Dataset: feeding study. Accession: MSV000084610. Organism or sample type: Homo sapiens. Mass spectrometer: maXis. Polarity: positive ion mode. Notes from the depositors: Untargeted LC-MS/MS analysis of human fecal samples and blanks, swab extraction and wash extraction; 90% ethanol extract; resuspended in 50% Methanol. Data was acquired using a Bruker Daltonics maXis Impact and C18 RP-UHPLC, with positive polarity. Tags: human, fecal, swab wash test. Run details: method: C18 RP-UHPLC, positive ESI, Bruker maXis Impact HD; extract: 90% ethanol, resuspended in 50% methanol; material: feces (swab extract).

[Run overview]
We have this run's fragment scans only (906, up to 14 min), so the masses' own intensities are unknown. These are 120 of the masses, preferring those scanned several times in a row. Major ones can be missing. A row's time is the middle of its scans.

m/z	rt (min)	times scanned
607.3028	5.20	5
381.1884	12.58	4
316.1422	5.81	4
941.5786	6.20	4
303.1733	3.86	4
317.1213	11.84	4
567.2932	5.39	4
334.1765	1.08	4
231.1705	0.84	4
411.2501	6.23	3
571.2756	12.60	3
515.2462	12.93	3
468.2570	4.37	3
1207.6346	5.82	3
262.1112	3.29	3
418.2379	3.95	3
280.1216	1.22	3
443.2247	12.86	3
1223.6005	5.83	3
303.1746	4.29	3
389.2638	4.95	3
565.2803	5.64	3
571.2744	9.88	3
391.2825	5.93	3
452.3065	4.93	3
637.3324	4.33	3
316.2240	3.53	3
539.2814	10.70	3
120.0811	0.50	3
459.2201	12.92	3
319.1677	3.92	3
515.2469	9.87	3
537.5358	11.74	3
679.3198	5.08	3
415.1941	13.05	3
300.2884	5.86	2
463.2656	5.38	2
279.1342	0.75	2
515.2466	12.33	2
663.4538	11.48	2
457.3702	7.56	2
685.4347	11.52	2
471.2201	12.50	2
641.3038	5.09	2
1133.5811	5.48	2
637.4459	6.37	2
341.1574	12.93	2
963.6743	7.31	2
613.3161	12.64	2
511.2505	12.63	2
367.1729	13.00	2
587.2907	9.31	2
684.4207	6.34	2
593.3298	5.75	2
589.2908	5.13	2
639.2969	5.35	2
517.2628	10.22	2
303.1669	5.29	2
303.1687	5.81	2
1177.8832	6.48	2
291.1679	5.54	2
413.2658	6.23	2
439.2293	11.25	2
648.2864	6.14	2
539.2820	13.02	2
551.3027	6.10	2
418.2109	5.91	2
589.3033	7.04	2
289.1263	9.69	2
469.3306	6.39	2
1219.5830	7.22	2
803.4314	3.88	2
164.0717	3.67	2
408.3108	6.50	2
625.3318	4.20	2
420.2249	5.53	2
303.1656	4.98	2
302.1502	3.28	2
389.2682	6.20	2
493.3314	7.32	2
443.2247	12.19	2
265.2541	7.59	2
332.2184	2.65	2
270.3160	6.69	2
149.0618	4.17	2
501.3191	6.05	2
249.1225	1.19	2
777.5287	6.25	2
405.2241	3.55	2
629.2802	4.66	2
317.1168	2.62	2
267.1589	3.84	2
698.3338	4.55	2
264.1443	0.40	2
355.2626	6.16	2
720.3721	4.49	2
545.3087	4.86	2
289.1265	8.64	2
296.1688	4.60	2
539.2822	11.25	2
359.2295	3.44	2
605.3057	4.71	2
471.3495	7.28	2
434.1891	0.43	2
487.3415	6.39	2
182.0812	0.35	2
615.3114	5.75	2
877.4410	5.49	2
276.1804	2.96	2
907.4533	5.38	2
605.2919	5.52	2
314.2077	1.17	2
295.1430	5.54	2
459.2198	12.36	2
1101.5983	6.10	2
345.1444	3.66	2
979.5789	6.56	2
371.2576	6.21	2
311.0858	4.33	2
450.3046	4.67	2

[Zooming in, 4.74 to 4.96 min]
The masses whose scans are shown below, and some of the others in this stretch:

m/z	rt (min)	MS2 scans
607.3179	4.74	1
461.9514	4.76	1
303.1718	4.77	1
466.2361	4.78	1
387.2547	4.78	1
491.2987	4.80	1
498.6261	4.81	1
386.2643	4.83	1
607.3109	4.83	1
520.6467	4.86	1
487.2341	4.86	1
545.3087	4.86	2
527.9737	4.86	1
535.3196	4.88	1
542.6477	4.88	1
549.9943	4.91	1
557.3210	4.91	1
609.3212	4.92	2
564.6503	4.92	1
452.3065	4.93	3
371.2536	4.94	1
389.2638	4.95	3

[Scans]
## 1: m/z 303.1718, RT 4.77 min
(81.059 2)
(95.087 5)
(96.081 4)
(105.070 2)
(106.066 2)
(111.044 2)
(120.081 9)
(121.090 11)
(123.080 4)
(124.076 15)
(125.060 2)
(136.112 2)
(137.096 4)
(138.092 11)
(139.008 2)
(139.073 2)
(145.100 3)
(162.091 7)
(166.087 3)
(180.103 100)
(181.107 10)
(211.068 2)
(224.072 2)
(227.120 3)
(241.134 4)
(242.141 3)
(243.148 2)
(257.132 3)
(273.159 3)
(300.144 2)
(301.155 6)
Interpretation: Candidate ion formulas, none certain: C17H23N2O3+, score 0.31. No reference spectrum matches.

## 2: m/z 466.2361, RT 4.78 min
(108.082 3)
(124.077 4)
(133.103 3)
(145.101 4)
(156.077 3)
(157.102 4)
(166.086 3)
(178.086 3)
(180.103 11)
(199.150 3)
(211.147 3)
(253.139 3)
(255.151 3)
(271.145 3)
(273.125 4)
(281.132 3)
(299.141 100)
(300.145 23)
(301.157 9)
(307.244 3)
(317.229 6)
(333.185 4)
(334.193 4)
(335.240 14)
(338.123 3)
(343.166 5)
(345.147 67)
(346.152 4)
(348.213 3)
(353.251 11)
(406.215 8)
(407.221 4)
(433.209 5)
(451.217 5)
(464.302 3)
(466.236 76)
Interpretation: Candidate ion formulas, none certain: C26H32N3O5+, score 0.10. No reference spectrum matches.

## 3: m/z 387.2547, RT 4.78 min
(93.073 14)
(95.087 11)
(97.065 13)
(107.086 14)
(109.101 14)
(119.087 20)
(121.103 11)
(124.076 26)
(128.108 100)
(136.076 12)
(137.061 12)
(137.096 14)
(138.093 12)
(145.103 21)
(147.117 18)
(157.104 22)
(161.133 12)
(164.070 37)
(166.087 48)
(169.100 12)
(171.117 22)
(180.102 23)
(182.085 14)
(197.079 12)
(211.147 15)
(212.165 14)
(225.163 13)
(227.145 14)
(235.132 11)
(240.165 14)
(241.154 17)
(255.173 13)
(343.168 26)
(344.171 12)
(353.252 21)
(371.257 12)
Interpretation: Ion formula probably C24H35O4+. This scan alone may not settle the call. Much of the strong signal is not assigned to this ion.

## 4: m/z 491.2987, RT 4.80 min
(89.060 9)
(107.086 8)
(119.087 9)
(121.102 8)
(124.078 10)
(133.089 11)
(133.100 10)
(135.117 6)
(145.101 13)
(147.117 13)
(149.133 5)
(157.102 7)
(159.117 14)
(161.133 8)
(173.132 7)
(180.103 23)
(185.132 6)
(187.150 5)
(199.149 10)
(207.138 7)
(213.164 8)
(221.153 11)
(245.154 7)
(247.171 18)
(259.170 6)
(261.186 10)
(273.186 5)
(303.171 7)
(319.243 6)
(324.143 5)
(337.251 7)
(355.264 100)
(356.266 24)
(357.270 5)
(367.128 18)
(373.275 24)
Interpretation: Ion formula probably C28H43O7+.
Candidates for C28H44O8 [M+H-H2O]+, with the chance of each:
- CA Succinoyl AP1 5, CC(CCC(=O)O)C1CCC2C3C(O)CC4CC(OC(=O)CCC(=O)O)CCC4(C)C3CC(O)C12C (24%)
- none of these (76%)
Peaks:
- 107.086 C8H11+
- 119.087 C9H11+
- 121.102 C9H13+
- 133.100 C10H13+
- 135.117 C10H15+
- 145.101 C11H13+
- 147.117 C11H15+
- 149.133 C11H17+
- 157.102 C12H13+
- 159.117 C12H15+
- 161.133 C12H17+
- 173.132 C13H17+
- 185.132 C14H17+
- 187.150 C14H19+
- 199.149 C15H19+
- 207.138 C13H19O2+
- 213.164 C16H21+
- 221.153 C14H21O2+
- 245.154 C16H21O2+
- 247.171 C16H23O2+
- 259.170 C17H23O2+
- 261.186 C17H25O2+
- 273.186 C18H25O2+
- 337.251 C24H33O+ loss of C4H10O6
- 355.264 C24H35O2+ loss of C4H8O5
- 373.275 C24H37O3+ loss of C4H6O4

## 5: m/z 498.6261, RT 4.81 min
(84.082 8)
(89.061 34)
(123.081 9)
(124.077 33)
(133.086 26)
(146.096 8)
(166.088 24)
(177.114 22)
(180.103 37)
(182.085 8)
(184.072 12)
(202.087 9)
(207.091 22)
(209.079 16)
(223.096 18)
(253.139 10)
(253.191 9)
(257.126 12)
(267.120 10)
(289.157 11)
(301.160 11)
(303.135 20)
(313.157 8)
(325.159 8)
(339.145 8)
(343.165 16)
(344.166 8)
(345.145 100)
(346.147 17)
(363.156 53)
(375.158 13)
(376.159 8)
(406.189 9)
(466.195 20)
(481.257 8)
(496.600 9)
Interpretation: By mass alone: 89.061 C4H9O2+, 84.082 C5H10N+. No confident formula. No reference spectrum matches.

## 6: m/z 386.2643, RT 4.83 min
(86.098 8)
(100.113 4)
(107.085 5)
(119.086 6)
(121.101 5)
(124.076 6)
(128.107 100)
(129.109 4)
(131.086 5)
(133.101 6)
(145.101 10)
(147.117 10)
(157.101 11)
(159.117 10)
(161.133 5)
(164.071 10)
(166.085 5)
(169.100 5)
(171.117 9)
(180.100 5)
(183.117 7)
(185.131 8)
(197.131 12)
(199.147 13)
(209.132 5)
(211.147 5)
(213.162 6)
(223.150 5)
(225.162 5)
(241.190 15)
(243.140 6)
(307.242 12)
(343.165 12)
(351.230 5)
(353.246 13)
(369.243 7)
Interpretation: By mass alone: 86.098 C5H12N+. Candidate ion formulas, none certain: C19H36N3O5+, score 0.09. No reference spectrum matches.

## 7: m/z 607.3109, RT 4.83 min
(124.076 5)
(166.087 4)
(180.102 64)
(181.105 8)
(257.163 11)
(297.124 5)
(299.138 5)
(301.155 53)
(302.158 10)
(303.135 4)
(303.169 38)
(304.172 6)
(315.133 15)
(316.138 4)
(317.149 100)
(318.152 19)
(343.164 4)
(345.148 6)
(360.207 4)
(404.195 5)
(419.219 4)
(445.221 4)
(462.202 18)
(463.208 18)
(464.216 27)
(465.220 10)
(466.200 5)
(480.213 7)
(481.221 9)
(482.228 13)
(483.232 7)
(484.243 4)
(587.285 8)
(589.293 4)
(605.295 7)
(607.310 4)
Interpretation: Ion C33H43N4O7+, likely [M+H]+ of C33H42N4O7; structure open. Class: Tetrapyrroles and derivatives.
Peaks:
- 124.076 C7H10NO+
- 180.102 C10H14NO2+
- 297.124 C17H17N2O3+
- 301.155 C17H21N2O3+
- 404.195 C24H26N3O3+
- 463.208 C28H31O6+ loss of C5H12N4O
- 464.216 C26H30N3O5+ loss of C7H13NO2
- 481.221 C28H33O7+ loss of C5H10N4
- 483.232 C30H31N2O4+
- 607.310 C33H43N4O7+ (precursor)

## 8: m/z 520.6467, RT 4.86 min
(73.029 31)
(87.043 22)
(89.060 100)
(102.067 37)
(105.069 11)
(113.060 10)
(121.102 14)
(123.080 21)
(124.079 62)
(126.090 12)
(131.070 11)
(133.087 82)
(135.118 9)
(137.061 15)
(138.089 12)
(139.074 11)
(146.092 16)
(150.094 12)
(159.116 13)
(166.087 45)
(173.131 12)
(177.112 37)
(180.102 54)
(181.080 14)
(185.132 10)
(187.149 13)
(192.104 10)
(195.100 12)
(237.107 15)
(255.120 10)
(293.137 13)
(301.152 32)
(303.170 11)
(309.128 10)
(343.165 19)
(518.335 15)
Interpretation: By mass alone: 135.118 C10H15+, 121.102 C9H13+, 89.060 C4H9O2+, 87.043 C4H7O2+, 73.029 C3H5O2+. No confident formula. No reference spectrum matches.

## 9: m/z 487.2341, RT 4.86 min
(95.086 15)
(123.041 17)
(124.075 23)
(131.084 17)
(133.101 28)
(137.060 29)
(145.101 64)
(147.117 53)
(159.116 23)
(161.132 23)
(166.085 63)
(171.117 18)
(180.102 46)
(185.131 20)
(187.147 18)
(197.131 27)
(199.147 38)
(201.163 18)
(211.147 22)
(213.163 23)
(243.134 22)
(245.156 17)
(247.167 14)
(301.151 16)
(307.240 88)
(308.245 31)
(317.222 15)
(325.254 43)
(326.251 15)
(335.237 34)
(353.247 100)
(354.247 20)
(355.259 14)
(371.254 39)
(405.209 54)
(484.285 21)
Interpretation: By mass alone: 95.086 C7H11+. No confident formula. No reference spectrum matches.

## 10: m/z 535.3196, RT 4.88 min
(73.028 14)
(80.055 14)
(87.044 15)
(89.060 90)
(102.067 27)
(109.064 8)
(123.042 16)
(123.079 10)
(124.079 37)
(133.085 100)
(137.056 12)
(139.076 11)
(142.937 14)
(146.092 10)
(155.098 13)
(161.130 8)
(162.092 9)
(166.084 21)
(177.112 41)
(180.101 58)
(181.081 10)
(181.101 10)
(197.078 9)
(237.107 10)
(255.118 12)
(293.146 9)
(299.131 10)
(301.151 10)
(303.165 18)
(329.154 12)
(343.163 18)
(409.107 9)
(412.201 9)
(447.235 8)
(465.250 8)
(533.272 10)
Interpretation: By mass alone: 89.060 C4H9O2+, 87.044 C4H7O2+, 73.028 C3H5O2+. No confident formula. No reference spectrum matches.

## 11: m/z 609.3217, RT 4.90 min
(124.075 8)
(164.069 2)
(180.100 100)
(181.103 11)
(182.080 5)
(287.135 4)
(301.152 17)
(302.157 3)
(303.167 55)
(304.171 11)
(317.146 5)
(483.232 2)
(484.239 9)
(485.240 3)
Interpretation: Ion C33H45N4O7+, likely [M+H]+ of C33H44N4O7; structure open. Class: Tetrapyrroles and derivatives.
Peaks:
- 124.075 C7H10NO+
- 317.146 C12H21N4O6+

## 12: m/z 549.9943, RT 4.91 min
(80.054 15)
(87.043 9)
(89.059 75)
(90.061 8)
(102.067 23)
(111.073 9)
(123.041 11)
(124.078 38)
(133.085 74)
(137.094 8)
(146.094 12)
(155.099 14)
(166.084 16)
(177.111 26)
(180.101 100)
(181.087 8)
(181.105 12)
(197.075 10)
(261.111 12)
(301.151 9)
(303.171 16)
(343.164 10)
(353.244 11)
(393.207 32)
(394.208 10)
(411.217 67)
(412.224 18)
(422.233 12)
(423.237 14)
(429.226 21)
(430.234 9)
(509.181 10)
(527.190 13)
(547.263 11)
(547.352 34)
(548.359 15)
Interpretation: By mass alone: 89.059 C4H9O2+, 87.043 C4H7O2+. No confident formula. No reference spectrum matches.

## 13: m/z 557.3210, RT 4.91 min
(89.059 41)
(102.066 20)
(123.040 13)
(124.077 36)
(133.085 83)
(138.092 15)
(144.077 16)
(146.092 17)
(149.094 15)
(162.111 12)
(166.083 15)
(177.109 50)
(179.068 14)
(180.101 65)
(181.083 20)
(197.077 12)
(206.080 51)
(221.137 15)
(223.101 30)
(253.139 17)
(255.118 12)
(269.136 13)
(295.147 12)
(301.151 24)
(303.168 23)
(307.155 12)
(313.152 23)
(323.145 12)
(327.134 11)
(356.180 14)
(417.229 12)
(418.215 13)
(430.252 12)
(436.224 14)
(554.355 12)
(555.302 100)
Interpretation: By mass alone: 89.059 C4H9O2+. No confident formula. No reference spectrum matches.

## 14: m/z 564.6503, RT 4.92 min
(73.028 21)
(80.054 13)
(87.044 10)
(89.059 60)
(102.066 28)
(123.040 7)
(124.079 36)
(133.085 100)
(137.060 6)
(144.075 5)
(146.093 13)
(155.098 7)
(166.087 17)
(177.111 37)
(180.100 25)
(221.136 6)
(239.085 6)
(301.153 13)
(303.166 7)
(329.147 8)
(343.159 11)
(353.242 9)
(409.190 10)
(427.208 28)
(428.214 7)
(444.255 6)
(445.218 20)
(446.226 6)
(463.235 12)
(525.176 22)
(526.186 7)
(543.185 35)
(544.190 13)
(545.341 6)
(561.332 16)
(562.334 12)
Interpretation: By mass alone: 89.059 C4H9O2+, 87.044 C4H7O2+, 73.028 C3H5O2+. No confident formula. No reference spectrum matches.

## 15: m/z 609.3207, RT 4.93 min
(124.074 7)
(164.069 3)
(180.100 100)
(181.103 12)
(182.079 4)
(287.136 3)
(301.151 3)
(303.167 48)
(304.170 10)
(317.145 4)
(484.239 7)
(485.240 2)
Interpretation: Ion C33H45N4O7+, likely [M+H]+ of C33H44N4O7; structure open. Class: Tetrapyrroles and derivatives.
Peaks:
- 303.167 C12H23N4O5+

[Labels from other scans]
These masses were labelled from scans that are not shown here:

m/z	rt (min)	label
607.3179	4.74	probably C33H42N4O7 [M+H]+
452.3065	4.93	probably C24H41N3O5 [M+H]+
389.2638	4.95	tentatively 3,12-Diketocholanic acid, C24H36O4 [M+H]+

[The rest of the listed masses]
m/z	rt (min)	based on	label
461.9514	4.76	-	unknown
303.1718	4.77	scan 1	unknown
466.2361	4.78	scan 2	unknown
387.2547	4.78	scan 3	tentatively C24H35O4+ (the spectrum may be mixed)
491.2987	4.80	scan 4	tentatively C28H43O7+
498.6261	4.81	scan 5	unknown
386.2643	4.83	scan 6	unknown
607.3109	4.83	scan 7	probably C33H42N4O7 [M+H]+
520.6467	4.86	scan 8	unknown
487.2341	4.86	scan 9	unknown
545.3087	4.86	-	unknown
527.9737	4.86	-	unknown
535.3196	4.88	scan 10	unknown
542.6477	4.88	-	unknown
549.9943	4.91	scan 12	unknown
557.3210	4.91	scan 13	unknown
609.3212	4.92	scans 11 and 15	probably C33H44N4O7 [M+H]+
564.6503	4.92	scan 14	unknown
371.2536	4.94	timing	probably [M+H-H2O]+ of the molecule that gives 389.2638 (tentatively 3,12-Diketocholanic acid)

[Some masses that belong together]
- At 4.95 min, 2 masses probably come from one molecule, tentatively 3,12-Diketocholanic acid (C24H36O4): 389.2638 [M+H]+ and 371.2536 [M+H-H2O]+.